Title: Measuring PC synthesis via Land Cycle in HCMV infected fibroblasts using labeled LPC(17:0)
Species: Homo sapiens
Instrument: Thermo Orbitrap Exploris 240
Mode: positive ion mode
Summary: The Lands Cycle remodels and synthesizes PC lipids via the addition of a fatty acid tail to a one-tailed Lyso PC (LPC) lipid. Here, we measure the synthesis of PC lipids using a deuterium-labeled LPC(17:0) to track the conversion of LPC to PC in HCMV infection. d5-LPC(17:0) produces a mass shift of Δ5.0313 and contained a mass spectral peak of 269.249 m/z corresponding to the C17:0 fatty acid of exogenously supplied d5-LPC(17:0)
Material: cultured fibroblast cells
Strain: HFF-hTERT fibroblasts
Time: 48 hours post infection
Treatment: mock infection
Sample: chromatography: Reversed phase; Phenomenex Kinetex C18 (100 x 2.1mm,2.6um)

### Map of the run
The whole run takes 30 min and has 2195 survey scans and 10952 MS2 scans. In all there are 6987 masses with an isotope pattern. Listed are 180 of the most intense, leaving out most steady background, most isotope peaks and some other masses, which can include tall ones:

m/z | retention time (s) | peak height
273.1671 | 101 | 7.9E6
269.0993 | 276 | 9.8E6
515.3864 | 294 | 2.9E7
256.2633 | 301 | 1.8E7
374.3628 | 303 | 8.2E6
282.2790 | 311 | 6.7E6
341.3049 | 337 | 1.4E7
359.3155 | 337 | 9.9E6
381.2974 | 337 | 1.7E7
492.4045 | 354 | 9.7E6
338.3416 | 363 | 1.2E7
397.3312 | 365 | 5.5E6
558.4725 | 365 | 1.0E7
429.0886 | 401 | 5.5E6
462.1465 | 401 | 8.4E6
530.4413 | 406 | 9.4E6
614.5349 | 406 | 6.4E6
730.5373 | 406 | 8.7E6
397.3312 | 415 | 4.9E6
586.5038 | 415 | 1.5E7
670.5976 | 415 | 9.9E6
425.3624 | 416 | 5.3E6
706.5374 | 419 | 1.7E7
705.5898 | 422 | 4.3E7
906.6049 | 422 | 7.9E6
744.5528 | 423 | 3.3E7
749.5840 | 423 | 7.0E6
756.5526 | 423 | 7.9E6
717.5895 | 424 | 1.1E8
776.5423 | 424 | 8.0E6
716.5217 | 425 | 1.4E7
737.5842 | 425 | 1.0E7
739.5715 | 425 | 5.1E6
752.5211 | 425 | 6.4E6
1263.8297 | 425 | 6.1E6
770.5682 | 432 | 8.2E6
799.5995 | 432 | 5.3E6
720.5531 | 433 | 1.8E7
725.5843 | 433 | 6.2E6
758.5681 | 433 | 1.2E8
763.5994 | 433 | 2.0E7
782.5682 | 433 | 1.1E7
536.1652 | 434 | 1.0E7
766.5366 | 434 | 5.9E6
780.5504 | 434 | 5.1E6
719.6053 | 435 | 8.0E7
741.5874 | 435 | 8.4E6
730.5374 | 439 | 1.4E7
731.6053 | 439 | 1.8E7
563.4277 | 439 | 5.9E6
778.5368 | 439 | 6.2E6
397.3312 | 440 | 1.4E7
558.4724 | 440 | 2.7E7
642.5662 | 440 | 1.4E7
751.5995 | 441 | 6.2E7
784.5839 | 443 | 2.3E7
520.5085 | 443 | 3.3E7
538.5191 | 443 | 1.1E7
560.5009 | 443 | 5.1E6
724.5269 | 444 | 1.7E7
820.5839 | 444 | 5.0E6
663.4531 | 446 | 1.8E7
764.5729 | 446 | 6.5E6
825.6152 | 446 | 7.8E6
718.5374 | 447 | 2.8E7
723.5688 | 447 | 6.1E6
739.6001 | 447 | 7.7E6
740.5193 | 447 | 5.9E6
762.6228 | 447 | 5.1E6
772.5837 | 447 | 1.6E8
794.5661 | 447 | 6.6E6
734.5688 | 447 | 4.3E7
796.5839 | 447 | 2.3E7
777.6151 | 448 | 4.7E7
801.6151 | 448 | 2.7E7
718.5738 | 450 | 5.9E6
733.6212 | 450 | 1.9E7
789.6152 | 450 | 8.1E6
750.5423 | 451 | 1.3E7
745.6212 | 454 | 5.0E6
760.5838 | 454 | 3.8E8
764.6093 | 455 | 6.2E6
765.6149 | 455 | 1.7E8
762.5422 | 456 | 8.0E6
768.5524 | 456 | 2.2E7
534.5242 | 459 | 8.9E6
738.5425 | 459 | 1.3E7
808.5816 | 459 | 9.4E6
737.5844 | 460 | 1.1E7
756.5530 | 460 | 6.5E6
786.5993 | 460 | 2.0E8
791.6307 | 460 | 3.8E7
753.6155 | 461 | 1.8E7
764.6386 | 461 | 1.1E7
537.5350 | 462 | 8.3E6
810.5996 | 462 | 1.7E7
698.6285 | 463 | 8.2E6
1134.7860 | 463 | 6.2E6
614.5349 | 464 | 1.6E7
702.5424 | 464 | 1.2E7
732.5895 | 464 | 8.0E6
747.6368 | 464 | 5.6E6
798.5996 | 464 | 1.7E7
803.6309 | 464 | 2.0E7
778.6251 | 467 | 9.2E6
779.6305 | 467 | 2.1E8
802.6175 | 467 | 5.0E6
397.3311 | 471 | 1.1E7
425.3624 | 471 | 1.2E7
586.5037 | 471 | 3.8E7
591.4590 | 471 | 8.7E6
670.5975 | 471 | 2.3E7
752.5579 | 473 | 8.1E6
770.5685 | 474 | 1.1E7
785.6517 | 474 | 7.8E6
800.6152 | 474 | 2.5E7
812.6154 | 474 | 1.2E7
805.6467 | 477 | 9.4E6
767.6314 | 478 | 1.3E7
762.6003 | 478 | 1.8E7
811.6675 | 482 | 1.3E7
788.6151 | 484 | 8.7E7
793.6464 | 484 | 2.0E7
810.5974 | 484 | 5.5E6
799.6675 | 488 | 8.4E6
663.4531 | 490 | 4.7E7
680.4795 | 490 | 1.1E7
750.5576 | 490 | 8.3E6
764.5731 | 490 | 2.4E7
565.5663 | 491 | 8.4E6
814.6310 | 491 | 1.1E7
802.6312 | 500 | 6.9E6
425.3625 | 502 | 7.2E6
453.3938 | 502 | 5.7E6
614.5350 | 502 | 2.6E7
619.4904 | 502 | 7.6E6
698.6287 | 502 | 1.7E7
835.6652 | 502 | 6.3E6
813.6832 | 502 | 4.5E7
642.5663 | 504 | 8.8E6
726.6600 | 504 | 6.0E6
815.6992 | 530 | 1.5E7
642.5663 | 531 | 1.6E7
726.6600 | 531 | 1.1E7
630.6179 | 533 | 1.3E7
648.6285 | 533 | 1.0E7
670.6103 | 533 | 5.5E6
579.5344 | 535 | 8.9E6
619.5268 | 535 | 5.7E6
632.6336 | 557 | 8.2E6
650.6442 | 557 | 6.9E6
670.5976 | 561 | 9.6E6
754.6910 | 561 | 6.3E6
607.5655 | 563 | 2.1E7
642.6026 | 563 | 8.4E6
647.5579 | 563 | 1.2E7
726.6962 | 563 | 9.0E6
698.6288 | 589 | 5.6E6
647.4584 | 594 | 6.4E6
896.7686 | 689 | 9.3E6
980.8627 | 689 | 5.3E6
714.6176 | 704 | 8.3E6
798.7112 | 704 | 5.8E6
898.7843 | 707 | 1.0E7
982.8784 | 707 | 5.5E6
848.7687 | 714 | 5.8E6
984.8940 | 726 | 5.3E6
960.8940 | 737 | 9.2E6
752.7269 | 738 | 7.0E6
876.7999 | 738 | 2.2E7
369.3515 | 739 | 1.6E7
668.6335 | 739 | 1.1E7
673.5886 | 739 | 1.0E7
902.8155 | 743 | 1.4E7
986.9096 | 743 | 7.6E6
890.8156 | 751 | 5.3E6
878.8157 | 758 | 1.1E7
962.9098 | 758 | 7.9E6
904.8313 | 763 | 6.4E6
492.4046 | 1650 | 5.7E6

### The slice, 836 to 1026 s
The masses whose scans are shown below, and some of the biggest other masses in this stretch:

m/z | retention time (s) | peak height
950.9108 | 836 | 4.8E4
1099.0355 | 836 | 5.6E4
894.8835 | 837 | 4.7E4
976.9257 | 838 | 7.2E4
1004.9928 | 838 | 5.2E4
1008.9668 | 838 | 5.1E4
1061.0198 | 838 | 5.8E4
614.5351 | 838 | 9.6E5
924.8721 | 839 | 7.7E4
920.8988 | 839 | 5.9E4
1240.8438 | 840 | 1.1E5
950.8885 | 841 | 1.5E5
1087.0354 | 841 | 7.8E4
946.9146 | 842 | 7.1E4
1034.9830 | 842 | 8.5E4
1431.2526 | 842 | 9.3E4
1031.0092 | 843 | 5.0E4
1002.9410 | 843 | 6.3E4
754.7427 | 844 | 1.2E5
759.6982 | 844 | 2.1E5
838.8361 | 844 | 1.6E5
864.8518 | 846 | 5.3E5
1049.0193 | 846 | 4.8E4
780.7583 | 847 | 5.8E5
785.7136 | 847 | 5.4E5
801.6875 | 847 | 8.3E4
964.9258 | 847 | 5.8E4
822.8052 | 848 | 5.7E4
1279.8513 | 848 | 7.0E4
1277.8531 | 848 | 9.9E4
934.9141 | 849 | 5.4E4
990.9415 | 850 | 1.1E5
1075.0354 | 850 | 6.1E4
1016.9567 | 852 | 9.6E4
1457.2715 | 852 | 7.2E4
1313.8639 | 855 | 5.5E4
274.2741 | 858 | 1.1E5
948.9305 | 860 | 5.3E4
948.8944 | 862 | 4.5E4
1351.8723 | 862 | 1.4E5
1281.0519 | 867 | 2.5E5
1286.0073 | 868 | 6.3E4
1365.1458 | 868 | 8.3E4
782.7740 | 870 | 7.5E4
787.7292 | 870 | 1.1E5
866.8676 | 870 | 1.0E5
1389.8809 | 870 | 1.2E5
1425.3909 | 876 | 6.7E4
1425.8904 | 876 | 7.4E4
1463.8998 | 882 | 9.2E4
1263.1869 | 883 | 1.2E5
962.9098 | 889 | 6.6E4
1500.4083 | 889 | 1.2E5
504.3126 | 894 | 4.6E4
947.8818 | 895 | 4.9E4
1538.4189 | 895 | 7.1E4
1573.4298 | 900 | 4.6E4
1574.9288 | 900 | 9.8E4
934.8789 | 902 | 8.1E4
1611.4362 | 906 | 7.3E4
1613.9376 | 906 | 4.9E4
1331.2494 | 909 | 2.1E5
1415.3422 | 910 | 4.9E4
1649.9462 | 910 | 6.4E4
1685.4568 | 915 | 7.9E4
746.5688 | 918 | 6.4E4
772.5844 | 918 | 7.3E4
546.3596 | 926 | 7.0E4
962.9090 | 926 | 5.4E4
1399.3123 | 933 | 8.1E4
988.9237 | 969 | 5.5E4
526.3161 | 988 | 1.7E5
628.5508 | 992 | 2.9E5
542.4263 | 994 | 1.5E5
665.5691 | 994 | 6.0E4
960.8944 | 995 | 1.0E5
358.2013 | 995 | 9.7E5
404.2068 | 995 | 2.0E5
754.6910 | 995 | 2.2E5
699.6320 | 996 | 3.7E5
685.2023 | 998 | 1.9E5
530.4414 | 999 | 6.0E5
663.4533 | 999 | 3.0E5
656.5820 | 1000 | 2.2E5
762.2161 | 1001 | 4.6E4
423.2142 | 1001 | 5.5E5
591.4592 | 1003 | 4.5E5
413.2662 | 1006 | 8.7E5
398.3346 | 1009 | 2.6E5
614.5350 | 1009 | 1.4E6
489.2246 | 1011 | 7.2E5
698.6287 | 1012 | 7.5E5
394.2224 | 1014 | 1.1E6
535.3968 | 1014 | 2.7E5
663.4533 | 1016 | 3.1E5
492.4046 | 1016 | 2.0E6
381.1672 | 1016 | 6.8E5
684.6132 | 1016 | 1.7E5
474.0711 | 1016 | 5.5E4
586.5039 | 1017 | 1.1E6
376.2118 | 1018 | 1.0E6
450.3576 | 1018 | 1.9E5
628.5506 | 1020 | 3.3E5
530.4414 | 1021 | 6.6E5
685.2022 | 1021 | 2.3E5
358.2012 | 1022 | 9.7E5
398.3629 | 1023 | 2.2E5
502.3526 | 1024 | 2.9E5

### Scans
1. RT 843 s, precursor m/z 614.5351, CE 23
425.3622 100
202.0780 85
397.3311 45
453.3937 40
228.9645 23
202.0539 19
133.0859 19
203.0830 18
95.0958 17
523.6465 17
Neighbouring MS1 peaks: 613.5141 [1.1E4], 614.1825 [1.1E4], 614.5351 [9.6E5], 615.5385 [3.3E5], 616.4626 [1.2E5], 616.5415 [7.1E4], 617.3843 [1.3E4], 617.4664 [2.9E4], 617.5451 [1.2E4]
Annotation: Tentative composition C36H72NO6+.
Peak assignments:
  397.3311 C24H45O4+
  425.3622 C26H49O4+ (loss of C10H23NO2)
  453.3937 C28H53O4+ (loss of C8H19NO2)

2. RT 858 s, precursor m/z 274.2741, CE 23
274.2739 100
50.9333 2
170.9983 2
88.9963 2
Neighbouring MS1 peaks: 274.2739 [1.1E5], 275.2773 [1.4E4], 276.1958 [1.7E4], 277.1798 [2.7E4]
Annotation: Tentative composition C16H36NO2+.

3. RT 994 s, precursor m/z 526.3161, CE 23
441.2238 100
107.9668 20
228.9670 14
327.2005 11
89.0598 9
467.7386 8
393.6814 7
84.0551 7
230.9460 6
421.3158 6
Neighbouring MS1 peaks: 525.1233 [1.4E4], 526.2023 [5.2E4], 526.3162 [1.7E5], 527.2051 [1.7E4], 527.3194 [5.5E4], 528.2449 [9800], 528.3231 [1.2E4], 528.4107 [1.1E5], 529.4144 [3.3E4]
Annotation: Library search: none. No formula scored well.

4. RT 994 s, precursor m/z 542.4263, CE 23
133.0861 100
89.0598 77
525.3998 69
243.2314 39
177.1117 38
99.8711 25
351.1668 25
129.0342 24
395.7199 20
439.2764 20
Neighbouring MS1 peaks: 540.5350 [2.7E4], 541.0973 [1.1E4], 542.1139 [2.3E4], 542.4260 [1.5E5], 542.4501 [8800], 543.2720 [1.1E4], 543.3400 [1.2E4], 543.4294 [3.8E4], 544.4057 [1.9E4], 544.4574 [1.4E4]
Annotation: Tentatively CCCCCCCCCCCOCCOCCOCCOCCOCCOCCOCCOCCO or a related isomer (C27H56O9, [M+NH4]+). Class: Organooxygen compounds.
Peak assignments:
  89.0598 C4H9O2+
  129.0342 C9H5O+
  133.0861 C6H13O3+
  177.1117 C8H17O4+
  243.2314 C15H31O2+
  525.3998 C27H57O9+ (loss of NH3)
Possible structures for C27H56O9 [M+NH4]+ (probability):
  CCCCCCCCCCCOCCOCCOCCOCCOCCOCCOCCOCCO: 0.47
  none of these: 0.53

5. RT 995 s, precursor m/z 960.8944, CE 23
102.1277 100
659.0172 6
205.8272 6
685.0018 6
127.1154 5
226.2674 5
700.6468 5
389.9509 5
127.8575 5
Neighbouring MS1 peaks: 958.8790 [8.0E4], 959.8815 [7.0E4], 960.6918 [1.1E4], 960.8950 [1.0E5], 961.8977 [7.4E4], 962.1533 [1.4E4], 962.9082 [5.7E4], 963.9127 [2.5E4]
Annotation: Tentative composition C61H118NO6+. Class: Glycerolipids.
Peak assignments:
  700.6468 C42H86NO6+

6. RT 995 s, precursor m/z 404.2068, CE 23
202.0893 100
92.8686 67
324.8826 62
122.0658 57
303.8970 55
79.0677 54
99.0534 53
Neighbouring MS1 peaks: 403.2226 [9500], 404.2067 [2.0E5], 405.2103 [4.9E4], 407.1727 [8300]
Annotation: Tentative composition C22H30NO6+. This scan alone may not settle the call. Some main peaks are unassigned, so the spectrum may be mixed.

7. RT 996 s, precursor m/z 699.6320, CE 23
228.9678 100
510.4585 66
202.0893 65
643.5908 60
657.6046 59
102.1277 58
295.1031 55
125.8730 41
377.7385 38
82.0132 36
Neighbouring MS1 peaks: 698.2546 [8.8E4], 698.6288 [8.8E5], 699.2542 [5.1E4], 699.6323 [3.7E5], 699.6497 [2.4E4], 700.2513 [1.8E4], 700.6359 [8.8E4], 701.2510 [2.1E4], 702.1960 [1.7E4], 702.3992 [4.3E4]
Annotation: Composition C42H84NO6+; not identified further. What was isolated is the M+1 isotope of that ion.

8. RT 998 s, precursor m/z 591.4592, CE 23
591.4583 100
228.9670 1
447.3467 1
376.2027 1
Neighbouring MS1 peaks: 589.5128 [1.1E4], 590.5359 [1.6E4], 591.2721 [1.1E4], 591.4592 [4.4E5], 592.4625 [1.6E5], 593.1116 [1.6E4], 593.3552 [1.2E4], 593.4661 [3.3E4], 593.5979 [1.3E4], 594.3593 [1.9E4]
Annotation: Tentative composition C34H64NaO6+. This scan alone may not settle the call.

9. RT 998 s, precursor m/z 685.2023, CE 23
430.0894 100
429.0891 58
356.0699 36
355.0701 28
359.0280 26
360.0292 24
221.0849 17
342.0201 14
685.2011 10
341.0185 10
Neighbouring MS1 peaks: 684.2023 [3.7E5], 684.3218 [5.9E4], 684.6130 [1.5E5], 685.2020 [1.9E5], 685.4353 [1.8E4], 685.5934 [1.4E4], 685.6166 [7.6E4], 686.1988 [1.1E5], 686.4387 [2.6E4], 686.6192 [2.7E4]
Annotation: Likely siloxane background ion. The spectrum may be mixed.

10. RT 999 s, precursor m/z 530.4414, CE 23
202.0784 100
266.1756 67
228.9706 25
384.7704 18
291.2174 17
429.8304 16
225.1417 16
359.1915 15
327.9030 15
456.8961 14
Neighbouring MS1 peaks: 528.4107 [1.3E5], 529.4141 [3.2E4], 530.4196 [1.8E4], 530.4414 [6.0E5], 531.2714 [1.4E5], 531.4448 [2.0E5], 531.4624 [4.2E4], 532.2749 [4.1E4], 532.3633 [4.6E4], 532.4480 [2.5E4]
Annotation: Tentative composition C30H60NO6+. This scan alone may not settle the call.

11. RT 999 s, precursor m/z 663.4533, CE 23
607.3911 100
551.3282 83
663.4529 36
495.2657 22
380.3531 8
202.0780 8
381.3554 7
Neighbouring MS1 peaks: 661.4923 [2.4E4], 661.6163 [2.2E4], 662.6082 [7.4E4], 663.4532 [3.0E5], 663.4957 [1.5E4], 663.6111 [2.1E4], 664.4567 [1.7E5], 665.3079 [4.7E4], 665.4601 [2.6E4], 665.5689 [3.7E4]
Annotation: [M+H]+ of C42H63O4P, probably Tris(2,4-di-tert-butylphenyl)phosphate, CC(C)(C)c1ccc(OP(=O)(Oc2ccc(C(C)(C)C)cc2C(C)(C)C)Oc2ccc(C(C)(C)C)cc2C(C)(C)C)c(C(C)(C)C)c1. Class: Organic phosphoric acids and derivatives.
Peak assignments:
  495.2657 C30H40O4P+ (loss of C12H24)
  551.3282 C34H48O4P+ (loss of C8H16)
  607.3911 C38H56O4P+ (loss of C4H8)
  663.4529 C42H64O4P+ (precursor)
Possible structures for C42H63O4P [M+H]+ (probability):
  Tris(2,4-di-tert-butylphenyl)phosphate, CC(C)(C)c1ccc(OP(=O)(Oc2ccc(C(C)(C)C)cc2C(C)(C)C)Oc2ccc(C(C)(C)C)cc2C(C)(C)C)c(C(C)(C)C)c1: 0.78
  none of these: 0.22

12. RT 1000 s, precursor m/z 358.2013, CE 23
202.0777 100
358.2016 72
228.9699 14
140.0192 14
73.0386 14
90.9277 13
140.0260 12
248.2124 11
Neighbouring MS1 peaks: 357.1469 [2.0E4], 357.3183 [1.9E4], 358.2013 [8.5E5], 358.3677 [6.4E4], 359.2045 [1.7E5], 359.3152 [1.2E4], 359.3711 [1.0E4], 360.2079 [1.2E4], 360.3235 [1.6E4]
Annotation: Tentative composition C21H28NO4+. This ion alone may not settle the call.

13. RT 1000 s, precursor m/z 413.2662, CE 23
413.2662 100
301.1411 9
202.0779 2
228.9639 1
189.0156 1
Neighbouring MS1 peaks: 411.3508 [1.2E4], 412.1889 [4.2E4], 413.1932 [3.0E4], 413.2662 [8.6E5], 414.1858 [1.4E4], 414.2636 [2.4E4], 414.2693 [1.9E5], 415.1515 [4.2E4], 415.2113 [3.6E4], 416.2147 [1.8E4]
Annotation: Tentatively Dioctyl Phthalate, CCCCCCCCOC(=O)c1ccccc1C(=O)OCCCCCCCC or a related isomer (C24H38O4, [M+Na]+). Class: Benzene and substituted derivatives.
Peak assignments:
  189.0156 C8H6NaO4+
  301.1411 C16H22NaO4+ (loss of C8H16)
  413.2662 C24H38NaO4+ (precursor)
Possible structures for C24H38O4 [M+Na]+ (probability):
  Dioctyl Phthalate, CCCCCCCCOC(=O)c1ccccc1C(=O)OCCCCCCCC: 0.43
  Diisooctyl phthalate, CC(C)CCCCCOC(=O)c1ccccc1C(=O)OCCCCCC(C)C: 0.10
  CCCCCCC(C)OC(=O)c1ccccc1C(=O)OC(C)CCCCCC: 0.03
  none of these: 0.44

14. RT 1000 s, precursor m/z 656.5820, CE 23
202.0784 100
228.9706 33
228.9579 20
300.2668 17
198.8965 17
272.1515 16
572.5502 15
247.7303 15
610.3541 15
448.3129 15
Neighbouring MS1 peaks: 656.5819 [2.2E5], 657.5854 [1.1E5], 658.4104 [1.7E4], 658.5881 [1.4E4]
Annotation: Tentative composition C39H78NO6+. This scan alone may not settle the call. Some main peaks are unassigned, so the spectrum may be mixed.

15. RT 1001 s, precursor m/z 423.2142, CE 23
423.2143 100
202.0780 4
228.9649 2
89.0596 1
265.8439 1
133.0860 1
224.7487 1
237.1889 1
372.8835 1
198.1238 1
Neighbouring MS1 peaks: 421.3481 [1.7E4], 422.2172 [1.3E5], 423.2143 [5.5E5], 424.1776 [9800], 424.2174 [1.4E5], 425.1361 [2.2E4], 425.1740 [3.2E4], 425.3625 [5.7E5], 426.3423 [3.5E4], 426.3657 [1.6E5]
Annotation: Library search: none. No formula scored well.

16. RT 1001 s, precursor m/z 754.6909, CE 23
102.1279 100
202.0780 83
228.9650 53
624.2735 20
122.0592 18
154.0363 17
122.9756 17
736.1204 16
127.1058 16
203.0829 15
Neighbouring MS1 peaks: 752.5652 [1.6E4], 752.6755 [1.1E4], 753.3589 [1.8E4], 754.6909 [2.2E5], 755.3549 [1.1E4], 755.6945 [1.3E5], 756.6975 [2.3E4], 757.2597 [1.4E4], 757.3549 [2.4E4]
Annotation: Tentative composition C46H92NO6+.

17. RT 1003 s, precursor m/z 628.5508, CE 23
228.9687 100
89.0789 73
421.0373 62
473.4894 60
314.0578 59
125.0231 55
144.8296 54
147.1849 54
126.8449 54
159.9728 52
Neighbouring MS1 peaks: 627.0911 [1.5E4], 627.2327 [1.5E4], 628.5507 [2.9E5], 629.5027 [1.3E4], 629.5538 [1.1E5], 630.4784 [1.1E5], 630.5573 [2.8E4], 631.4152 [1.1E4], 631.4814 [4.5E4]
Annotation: Tentative composition C37H74NO6+. This scan alone may not settle the call. Some main peaks are unassigned, so the spectrum may be mixed.

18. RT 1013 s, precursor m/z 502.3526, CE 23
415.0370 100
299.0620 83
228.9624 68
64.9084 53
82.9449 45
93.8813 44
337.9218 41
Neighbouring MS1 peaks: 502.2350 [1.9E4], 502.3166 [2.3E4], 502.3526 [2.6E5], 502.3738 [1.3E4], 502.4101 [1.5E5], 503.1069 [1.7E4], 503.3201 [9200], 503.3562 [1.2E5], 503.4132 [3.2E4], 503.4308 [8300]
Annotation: Likely siloxane background ion. This scan alone may not settle the call.

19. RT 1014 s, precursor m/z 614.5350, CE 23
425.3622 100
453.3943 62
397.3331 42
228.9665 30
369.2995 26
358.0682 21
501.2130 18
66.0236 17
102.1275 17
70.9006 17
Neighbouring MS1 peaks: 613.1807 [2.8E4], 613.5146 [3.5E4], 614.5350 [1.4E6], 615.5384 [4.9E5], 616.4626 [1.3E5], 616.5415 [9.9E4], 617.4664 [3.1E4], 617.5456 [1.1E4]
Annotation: Tentative composition C36H72NO6+.
Peak assignments:
  369.2995 C22H41O4+
  425.3622 C26H49O4+ (loss of C10H23NO2)
  453.3943 C28H53O4+ (loss of C8H19NO2)

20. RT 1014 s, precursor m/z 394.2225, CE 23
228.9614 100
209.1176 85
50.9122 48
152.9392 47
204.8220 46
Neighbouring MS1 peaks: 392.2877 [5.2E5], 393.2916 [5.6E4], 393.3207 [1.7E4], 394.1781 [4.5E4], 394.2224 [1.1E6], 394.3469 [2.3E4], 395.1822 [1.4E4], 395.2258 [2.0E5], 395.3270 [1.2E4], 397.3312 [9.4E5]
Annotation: Tentative composition C21H32NO6+. This scan alone may not settle the call.

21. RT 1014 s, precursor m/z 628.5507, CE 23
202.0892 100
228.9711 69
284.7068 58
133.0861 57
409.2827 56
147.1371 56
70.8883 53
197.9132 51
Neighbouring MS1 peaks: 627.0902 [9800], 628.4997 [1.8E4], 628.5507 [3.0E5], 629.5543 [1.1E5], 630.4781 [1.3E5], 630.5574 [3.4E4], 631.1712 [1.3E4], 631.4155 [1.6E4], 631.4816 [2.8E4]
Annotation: Tentative composition C37H74NO6+. Some main peaks are unassigned, so the spectrum may be mixed.

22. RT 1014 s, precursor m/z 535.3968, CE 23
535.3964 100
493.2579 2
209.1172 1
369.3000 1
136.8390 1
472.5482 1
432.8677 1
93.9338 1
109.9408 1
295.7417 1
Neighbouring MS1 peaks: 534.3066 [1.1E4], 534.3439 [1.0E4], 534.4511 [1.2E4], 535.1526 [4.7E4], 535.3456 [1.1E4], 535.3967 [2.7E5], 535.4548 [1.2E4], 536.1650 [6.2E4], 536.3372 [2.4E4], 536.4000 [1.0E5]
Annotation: Tentative composition C30H56NaO6+. This ion alone may not settle the call.

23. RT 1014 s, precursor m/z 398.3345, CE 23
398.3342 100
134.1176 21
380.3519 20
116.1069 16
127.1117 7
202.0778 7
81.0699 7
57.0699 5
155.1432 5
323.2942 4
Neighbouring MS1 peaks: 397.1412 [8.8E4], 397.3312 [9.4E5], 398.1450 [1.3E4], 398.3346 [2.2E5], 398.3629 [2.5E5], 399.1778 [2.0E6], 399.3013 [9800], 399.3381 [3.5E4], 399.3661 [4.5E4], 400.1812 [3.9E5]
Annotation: Composition C24H45O4+; not identified further. What was isolated is the M+1 isotope of that ion. The spectrum may be mixed.

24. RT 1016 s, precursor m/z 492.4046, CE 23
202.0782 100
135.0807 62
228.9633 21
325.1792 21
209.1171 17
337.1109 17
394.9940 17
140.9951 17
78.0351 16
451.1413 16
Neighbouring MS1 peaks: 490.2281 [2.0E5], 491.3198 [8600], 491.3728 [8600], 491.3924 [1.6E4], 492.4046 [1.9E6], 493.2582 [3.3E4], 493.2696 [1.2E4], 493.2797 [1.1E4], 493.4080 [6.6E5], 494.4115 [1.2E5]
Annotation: Tentative composition C30H54NO4+. This scan alone may not settle the call.

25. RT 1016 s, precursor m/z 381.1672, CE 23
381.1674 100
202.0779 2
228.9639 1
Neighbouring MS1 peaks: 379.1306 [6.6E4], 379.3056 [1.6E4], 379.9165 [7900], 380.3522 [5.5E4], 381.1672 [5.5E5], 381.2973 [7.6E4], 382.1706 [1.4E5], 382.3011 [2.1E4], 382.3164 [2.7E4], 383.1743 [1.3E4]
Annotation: Tentative composition C21H26NaO5+. This ion alone may not settle the call.
Peak assignments:
  202.0779 C16H10+•
  381.1674 C21H26NaO5+ (precursor)

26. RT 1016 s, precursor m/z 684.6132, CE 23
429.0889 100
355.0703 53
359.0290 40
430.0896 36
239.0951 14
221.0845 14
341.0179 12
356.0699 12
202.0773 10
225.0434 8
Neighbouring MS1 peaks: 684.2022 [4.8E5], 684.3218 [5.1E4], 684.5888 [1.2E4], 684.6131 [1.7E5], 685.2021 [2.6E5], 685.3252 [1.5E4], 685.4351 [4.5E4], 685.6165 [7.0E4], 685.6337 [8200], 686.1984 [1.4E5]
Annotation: Likely siloxane background ion. The spectrum may be mixed.

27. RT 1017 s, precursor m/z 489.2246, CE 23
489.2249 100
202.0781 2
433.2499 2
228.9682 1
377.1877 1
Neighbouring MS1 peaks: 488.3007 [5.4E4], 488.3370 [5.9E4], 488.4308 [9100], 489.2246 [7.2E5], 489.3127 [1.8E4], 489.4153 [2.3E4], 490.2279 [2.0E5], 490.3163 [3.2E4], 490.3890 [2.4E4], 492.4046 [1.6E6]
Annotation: Tentative composition C30H33O6+. May be an in-source fragment.

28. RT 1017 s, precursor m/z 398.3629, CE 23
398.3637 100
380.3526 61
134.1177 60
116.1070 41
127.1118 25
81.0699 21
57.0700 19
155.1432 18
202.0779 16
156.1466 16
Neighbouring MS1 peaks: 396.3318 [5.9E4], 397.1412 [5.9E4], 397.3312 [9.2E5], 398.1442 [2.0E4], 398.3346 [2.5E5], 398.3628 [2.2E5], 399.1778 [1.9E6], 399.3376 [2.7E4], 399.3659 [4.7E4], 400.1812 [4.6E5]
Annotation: A weak lead: FA 18:1 amide of diisopropanolamine, C24H47NO3, [M+H]+. The spectrum may be mixed.
Peak assignments:
  57.0700 C4H9+
  81.0699 C6H9+
  116.1070 C6H14NO+
  127.1118 C8H15O+
  134.1177 C6H16NO2+
  155.1432 C10H19O+
  380.3526 C24H46NO2+ (loss of H2O)
  398.3637 C24H48NO3+ (precursor)

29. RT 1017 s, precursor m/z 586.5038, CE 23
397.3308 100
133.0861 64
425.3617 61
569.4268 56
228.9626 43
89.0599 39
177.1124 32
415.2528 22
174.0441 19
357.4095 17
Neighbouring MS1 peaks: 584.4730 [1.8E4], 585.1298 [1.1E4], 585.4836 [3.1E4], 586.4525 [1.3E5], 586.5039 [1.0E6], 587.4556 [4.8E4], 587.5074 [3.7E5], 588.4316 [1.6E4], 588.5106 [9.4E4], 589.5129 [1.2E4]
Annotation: Tentative composition C34H68NO6+.
Peak assignments:
  397.3308 C24H45O4+ (loss of C10H23NO2)
  425.3617 C26H49O4+ (loss of C8H19NO2)

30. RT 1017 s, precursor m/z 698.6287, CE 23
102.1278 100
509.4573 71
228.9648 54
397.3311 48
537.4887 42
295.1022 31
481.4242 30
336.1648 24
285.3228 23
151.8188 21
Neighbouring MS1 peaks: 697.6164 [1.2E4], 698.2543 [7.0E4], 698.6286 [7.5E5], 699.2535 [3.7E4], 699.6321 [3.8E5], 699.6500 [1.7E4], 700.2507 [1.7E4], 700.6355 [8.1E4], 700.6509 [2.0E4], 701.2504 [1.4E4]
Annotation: Composition C42H84NO6+; not identified further. This scan alone may not settle the call.
Peak assignments:
  397.3311 C24H45O4+
  481.4242 C30H57O4+
  509.4573 C32H61O4+ (loss of C10H23NO2)
  537.4887 C34H65O4+ (loss of C8H19NO2)

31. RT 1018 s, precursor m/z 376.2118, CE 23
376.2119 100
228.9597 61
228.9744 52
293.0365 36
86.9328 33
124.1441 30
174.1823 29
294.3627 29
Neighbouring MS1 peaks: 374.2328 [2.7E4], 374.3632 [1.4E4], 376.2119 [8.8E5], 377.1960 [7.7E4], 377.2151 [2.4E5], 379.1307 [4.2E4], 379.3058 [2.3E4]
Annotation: Tentative composition C21H30NO5+. This scan alone may not settle the call. Some main peaks are unassigned, so the spectrum may be mixed.

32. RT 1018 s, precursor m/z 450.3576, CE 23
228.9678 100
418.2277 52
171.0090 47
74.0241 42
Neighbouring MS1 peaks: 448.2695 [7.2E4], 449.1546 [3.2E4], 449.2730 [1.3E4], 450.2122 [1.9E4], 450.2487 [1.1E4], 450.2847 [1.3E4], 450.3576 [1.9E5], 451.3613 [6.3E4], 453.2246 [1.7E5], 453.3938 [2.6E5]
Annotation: Tentative composition C27H48NO4+. Some main peaks are unassigned, so the spectrum may be mixed.

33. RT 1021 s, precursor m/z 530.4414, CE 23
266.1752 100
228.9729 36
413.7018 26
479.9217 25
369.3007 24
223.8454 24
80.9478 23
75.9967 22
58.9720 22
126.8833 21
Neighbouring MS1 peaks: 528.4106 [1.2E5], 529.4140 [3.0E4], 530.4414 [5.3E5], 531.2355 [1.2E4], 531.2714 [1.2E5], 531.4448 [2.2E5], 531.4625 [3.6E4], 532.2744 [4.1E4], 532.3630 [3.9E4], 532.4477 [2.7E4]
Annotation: Tentative composition C30H60NO6+. Some main peaks are unassigned, so the spectrum may be mixed.

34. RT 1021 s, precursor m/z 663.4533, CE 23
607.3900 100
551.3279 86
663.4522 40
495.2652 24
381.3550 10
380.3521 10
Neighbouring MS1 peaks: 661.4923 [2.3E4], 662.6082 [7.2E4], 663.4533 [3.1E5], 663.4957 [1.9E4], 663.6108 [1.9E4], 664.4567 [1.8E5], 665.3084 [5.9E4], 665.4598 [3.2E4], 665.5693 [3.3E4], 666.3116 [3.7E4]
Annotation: [M+H]+ of C42H63O4P, probably Tris(2,4-di-tert-butylphenyl)phosphate, CC(C)(C)c1ccc(OP(=O)(Oc2ccc(C(C)(C)C)cc2C(C)(C)C)Oc2ccc(C(C)(C)C)cc2C(C)(C)C)c(C(C)(C)C)c1. Class: Organic phosphoric acids and derivatives.
Peak assignments:
  495.2652 C30H40O4P+ (loss of C12H24)
  551.3279 C34H48O4P+ (loss of C8H16)
  607.3900 C38H56O4P+ (loss of C4H8)
  663.4522 C42H64O4P+ (precursor)
Possible structures for C42H63O4P [M+H]+ (probability):
  Tris(2,4-di-tert-butylphenyl)phosphate, CC(C)(C)c1ccc(OP(=O)(Oc2ccc(C(C)(C)C)cc2C(C)(C)C)Oc2ccc(C(C)(C)C)cc2C(C)(C)C)c(C(C)(C)C)c1: 0.78
  none of these: 0.22

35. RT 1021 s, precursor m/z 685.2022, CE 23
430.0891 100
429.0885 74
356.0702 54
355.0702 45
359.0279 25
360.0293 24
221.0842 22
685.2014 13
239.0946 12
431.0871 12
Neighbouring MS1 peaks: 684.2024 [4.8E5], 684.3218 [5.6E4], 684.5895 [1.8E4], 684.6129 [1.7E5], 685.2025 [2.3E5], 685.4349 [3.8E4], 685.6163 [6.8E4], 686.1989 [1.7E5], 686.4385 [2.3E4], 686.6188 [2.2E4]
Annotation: Likely siloxane background ion. The spectrum may be mixed.

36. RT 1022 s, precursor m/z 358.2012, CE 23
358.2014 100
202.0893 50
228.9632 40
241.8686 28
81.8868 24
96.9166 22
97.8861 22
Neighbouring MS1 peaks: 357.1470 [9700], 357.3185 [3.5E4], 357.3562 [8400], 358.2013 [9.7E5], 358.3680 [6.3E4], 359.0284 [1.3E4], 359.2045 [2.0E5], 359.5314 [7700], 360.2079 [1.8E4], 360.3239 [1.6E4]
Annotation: Composition C21H28NO4+; not identified further. This scan alone may not settle the call.

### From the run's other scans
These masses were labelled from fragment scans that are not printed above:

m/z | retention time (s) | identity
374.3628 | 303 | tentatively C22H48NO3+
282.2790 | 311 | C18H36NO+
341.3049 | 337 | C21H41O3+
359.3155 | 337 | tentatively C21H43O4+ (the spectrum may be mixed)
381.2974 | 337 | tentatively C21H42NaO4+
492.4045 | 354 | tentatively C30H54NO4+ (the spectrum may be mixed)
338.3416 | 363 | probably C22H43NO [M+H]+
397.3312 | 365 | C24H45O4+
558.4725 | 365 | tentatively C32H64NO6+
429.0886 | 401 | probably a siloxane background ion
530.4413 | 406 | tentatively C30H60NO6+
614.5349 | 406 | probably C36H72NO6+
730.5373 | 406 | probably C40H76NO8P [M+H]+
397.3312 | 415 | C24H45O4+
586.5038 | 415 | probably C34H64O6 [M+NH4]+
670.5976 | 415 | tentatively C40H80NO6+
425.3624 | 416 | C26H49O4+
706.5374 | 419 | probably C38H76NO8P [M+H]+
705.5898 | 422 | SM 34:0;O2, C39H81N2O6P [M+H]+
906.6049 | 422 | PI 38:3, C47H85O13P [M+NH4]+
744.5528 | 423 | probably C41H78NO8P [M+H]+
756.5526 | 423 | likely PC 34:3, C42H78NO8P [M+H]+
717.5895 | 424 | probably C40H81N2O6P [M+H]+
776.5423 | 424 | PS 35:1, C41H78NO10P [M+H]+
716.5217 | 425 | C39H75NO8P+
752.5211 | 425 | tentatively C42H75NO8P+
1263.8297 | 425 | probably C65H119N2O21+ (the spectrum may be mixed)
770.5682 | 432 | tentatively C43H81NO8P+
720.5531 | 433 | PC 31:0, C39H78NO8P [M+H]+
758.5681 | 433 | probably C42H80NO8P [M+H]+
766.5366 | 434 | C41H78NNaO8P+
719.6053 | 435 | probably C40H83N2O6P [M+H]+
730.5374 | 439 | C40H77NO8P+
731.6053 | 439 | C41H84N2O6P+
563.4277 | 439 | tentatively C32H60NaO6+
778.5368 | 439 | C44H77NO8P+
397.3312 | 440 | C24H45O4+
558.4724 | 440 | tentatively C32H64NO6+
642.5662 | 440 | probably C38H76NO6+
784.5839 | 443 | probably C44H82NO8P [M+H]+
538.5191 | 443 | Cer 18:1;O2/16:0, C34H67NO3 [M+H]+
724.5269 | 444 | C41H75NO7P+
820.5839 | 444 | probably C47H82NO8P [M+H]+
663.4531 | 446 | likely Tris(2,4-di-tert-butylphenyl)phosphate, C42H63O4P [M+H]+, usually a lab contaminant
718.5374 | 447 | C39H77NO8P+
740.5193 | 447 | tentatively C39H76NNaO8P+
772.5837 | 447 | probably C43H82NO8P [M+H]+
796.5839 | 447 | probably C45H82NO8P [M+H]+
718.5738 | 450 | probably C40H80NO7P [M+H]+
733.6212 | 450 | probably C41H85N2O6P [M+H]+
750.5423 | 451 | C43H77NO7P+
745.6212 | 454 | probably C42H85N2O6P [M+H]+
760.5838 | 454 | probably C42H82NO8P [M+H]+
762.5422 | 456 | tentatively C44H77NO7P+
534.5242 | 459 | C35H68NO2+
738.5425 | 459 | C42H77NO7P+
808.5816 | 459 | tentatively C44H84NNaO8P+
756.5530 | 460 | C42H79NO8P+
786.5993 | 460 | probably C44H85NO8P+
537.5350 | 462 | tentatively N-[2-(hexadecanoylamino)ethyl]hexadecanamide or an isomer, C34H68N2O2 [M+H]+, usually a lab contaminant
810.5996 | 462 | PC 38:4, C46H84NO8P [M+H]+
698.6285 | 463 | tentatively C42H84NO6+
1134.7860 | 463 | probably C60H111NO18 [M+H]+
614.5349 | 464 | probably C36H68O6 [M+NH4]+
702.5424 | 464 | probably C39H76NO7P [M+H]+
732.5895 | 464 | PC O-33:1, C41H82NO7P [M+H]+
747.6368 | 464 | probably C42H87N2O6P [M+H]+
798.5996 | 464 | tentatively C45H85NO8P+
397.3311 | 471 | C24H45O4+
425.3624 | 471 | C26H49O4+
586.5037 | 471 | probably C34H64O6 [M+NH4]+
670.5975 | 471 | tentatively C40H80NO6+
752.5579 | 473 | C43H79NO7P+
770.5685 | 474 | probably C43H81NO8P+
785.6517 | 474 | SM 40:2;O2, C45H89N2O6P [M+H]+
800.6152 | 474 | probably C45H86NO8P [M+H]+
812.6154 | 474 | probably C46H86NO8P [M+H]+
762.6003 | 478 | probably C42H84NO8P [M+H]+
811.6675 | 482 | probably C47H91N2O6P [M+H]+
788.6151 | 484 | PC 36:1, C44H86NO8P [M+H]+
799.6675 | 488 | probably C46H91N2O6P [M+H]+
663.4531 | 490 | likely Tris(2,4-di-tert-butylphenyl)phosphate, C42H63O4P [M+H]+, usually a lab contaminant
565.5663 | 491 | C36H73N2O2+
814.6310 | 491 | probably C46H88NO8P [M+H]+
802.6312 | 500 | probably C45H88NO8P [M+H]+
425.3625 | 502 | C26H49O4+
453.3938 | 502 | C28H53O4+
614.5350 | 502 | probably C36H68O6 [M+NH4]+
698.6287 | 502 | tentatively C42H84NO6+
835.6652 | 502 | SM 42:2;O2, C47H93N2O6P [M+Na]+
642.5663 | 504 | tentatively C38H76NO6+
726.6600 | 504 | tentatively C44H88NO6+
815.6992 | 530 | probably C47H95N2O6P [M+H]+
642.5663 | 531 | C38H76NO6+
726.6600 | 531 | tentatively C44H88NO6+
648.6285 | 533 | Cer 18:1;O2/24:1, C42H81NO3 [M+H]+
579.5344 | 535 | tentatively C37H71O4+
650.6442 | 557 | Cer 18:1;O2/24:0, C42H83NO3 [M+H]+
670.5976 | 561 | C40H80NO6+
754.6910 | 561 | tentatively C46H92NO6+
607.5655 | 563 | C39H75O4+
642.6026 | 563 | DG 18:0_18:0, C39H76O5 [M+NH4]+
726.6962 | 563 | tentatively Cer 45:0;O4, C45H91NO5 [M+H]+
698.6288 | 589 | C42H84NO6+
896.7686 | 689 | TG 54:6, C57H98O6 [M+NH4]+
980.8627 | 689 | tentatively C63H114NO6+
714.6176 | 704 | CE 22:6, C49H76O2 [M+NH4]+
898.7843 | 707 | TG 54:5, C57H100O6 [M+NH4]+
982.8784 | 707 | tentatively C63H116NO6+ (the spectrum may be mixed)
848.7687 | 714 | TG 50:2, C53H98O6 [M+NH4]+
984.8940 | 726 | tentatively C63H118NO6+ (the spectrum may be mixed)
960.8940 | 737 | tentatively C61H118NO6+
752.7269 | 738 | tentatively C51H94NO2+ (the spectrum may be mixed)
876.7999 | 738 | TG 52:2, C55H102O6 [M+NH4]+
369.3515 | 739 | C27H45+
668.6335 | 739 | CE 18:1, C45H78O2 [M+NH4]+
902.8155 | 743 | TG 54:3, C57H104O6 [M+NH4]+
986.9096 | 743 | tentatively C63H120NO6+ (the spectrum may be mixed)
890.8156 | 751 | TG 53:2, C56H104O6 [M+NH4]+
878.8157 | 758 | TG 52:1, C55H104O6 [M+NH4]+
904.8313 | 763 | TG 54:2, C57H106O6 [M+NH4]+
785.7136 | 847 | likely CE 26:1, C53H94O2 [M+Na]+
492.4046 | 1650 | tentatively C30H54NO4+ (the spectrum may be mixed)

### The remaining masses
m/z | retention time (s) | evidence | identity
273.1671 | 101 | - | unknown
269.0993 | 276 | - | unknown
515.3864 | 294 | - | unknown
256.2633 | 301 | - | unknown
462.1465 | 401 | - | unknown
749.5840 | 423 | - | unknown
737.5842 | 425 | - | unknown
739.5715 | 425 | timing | probably [M+Na]+ of the molecule that gives 717.5895 (C40H81N2O6P)
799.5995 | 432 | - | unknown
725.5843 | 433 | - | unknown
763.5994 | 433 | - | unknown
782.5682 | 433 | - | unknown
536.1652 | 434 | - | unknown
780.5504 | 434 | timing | probably [M+Na]+ of the molecule that gives 758.5681 (C42H80NO8P)
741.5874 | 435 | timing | probably [M+Na]+ of the molecule that gives 719.6053 (C40H83N2O6P)
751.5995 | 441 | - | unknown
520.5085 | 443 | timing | probably [M+H-H2O]+ of the molecule that gives 538.5191 (Cer 18:1;O2/16:0)
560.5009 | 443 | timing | probably [M+Na]+ of the molecule that gives 538.5191 (Cer 18:1;O2/16:0)
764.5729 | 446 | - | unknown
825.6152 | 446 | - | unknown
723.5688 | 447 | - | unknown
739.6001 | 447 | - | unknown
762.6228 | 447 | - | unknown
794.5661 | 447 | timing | probably [M+Na]+ of the molecule that gives 772.5837 (C43H82NO8P)
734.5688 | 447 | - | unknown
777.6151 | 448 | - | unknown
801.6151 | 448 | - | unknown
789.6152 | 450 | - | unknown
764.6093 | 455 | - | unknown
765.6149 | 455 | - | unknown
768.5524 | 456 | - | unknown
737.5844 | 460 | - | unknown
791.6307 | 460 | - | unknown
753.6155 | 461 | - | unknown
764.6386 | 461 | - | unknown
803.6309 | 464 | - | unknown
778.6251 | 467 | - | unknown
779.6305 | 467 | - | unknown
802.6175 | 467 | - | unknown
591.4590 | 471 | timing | probably [M+Na]+ of the molecule that gives 586.5037 (C34H64O6)
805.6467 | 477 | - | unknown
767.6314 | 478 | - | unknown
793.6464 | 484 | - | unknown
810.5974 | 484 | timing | probably [M+Na]+ of the molecule that gives 788.6151 (PC 36:1)
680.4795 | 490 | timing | probably [M+NH4]+ of the molecule that gives 663.4531 (likely Tris(2,4-di-tert-butylphenyl)phosphate), usually a lab contaminant
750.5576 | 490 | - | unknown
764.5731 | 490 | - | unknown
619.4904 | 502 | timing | probably [M+Na]+ of the molecule that gives 614.5350 (C36H68O6)
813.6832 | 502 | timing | probably [M+H]+ of the molecule that gives 835.6652 (SM 42:2;O2)
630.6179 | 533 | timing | probably [M+H-H2O]+ of the molecule that gives 648.6285 (Cer 18:1;O2/24:1)
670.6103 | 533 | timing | probably [M+Na]+ of the molecule that gives 648.6285 (Cer 18:1;O2/24:1)
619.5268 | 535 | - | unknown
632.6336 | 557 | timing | probably [M+H-H2O]+ of the molecule that gives 650.6442 (Cer 18:1;O2/24:0)
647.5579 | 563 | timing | probably [M+Na]+ of the molecule that gives 642.6026 (DG 18:0_18:0)
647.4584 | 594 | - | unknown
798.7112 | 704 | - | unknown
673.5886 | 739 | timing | probably [M+Na]+ of the molecule that gives 668.6335 (CE 18:1)
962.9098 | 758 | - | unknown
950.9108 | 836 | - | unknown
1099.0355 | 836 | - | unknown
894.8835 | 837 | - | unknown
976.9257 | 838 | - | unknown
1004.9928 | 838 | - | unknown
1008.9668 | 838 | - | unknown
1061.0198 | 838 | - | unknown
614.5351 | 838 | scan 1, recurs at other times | tentatively C36H72NO6+ (perhaps background, or a peak's tail)
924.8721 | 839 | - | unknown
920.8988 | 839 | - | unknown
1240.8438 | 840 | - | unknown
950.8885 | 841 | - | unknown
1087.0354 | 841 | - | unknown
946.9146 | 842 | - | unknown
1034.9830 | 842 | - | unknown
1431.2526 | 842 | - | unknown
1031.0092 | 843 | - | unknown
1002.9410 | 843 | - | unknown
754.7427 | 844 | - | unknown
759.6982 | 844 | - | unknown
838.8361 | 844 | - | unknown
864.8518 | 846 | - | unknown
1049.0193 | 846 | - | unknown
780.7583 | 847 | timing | probably [M+NH4]+ of the molecule that gives 785.7136 (likely CE 26:1)
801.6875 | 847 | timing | probably [M+K]+ of the molecule that gives 785.7136 (likely CE 26:1)
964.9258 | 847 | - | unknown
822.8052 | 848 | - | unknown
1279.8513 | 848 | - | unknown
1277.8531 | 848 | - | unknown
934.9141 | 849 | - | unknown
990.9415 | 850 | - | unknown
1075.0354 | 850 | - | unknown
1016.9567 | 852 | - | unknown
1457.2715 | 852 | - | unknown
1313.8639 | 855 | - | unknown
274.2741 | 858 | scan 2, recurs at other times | tentatively C16H36NO2+ (perhaps background, or a peak's tail)
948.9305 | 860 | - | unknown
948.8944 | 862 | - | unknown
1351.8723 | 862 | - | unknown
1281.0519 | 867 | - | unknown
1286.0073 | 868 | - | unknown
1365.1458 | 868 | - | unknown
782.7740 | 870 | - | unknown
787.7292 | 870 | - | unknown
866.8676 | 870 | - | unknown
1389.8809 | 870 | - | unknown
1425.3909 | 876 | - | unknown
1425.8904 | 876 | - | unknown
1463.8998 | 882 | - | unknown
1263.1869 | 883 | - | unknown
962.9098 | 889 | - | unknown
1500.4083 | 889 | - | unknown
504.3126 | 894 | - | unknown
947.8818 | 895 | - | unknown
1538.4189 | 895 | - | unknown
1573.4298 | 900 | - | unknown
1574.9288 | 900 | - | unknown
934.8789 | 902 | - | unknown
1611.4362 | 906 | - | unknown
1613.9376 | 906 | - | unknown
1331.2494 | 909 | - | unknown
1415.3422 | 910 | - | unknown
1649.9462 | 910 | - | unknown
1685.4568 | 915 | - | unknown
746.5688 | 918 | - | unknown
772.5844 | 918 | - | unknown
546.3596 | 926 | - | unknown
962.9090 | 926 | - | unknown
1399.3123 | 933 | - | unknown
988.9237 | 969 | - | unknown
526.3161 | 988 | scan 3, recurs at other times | unknown (perhaps background, or a peak's tail)
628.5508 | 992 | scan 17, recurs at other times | tentatively C37H74NO6+ (the spectrum may be mixed) (perhaps background, or a peak's tail)
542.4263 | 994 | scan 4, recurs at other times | tentatively CCCCCCCCCCCOCCOCCOCCOCCOCCOCCOCCOCCO or an isomer, C27H56O9 [M+NH4]+, usually a lab contaminant (perhaps background, or a peak's tail)
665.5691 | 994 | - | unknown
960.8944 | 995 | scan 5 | tentatively C61H118NO6+
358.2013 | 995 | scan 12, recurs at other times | tentatively C21H28NO4+ (perhaps background, or a peak's tail)
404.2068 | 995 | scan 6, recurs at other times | tentatively C22H30NO6+ (the spectrum may be mixed) (perhaps background, or a peak's tail)
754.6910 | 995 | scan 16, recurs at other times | tentatively C46H92NO6+ (perhaps background, or a peak's tail)
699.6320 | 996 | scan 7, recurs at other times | perhaps an isotope peak of C42H84NO6+ (perhaps background, or a peak's tail)
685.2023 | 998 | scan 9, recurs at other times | probably a siloxane background ion (perhaps background, or a peak's tail)
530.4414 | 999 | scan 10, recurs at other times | tentatively C30H60NO6+ (perhaps background, or a peak's tail)
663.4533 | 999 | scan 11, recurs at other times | likely Tris(2,4-di-tert-butylphenyl)phosphate, C42H63O4P [M+H]+, usually a lab contaminant (perhaps background, or a peak's tail)
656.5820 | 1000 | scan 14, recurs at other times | tentatively C39H78NO6+ (the spectrum may be mixed) (perhaps background, or a peak's tail)
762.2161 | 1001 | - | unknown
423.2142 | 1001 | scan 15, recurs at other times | unknown (perhaps background, or a peak's tail)
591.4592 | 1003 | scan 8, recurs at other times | tentatively C34H64NaO6+ (perhaps background, or a peak's tail)
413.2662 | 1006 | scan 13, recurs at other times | tentatively Dioctyl Phthalate or an isomer, C24H38O4 [M+Na]+, usually a lab contaminant (perhaps background, or a peak's tail)
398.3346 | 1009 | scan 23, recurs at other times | perhaps an isotope peak of C24H45O4+ (perhaps background, or a peak's tail)
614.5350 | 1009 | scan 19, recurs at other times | tentatively C36H72NO6+ (perhaps background, or a peak's tail)
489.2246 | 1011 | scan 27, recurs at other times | tentatively C30H33O6+ (perhaps background, or a peak's tail)
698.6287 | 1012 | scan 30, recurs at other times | probably C42H84NO6+ (perhaps background, or a peak's tail)
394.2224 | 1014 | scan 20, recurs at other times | tentatively C21H32NO6+ (perhaps background, or a peak's tail)
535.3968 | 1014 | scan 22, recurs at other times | tentatively C30H56NaO6+ (perhaps background, or a peak's tail)
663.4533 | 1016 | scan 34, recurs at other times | likely Tris(2,4-di-tert-butylphenyl)phosphate, C42H63O4P [M+H]+, usually a lab contaminant (perhaps background, or a peak's tail)
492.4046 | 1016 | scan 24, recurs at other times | tentatively C30H54NO4+ (perhaps background, or a peak's tail)
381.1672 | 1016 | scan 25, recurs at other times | tentatively C21H26NaO5+ (perhaps background, or a peak's tail)
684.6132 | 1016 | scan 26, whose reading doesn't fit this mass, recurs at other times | unknown (perhaps background, or a peak's tail)
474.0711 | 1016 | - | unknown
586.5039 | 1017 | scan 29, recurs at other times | tentatively C34H68NO6+ (perhaps background, or a peak's tail)
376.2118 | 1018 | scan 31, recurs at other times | tentatively C21H30NO5+ (the spectrum may be mixed) (perhaps background, or a peak's tail)
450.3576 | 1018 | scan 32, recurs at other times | tentatively C27H48NO4+ (the spectrum may be mixed) (perhaps background, or a peak's tail)
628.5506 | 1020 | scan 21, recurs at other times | tentatively C37H74NO6+ (the spectrum may be mixed) (perhaps background, or a peak's tail)
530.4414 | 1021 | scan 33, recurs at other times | tentatively C30H60NO6+ (the spectrum may be mixed) (perhaps background, or a peak's tail)
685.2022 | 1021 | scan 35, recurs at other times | probably a siloxane background ion (perhaps background, or a peak's tail)
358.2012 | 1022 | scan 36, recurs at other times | probably C21H28NO4+ (perhaps background, or a peak's tail)
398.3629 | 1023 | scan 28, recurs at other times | tentatively FA 18:1 amide of diisopropanolamine, C24H47NO3 [M+H]+ (the spectrum may be mixed), usually a lab contaminant (perhaps background, or a peak's tail)
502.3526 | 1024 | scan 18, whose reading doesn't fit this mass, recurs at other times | unknown (perhaps background, or a peak's tail)

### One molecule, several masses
- At 424 s, 2 masses probably come from one molecule, C40H81N2O6P: 717.5895 [M+H]+ and 739.5715 [M+Na]+.
- At 433 s, 2 masses probably come from one molecule, C42H80NO8P: 758.5681 [M+H]+ and 780.5504 [M+Na]+.
- At 435 s, 2 masses probably come from one molecule, C40H83N2O6P: 719.6053 [M+H]+ and 741.5874 [M+Na]+.
- At 443 s, 3 masses probably come from one molecule, Cer 18:1;O2/16:0 (C34H67NO3): 538.5191 [M+H]+, 560.5009 [M+Na]+ and 520.5085 [M+H-H2O]+.
- At 447 s, 2 masses probably come from one molecule, C43H82NO8P: 772.5837 [M+H]+ and 794.5661 [M+Na]+.
- At 471 s, 2 masses probably come from one molecule, C34H64O6: 586.5037 [M+NH4]+ and 591.4590 [M+Na]+.
- At 484 s, 2 masses probably come from one molecule, PC 36:1 (C44H86NO8P): 788.6151 [M+H]+ and 810.5974 [M+Na]+.
- At 490 s, 2 masses probably come from one molecule, likely Tris(2,4-di-tert-butylphenyl)phosphate (C42H63O4P), usually a lab contaminant: 663.4531 [M+H]+ and 680.4795 [M+NH4]+.
- At 502 s, 2 masses probably come from one molecule, SM 42:2;O2 (C47H93N2O6P): 835.6652 [M+Na]+ and 813.6832 [M+H]+.
- At 502 s, 2 masses probably come from one molecule, C36H68O6: 614.5350 [M+NH4]+ and 619.4904 [M+Na]+.
- At 533 s, 3 masses probably come from one molecule, Cer 18:1;O2/24:1 (C42H81NO3): 648.6285 [M+H]+, 670.6103 [M+Na]+ and 630.6179 [M+H-H2O]+.
- At 557 s, 2 masses probably come from one molecule, Cer 18:1;O2/24:0 (C42H83NO3): 650.6442 [M+H]+ and 632.6336 [M+H-H2O]+.
- At 563 s, 2 masses probably come from one molecule, DG 18:0_18:0 (C39H76O5): 642.6026 [M+NH4]+ and 647.5579 [M+Na]+.
- At 739 s, 2 masses probably come from one molecule, CE 18:1 (C45H78O2): 668.6335 [M+NH4]+ and 673.5886 [M+Na]+.
- At 847 s, 3 masses probably come from one molecule, likely CE 26:1 (C53H94O2): 785.7136 [M+Na]+, 780.7583 [M+NH4]+ and 801.6875 [M+K]+.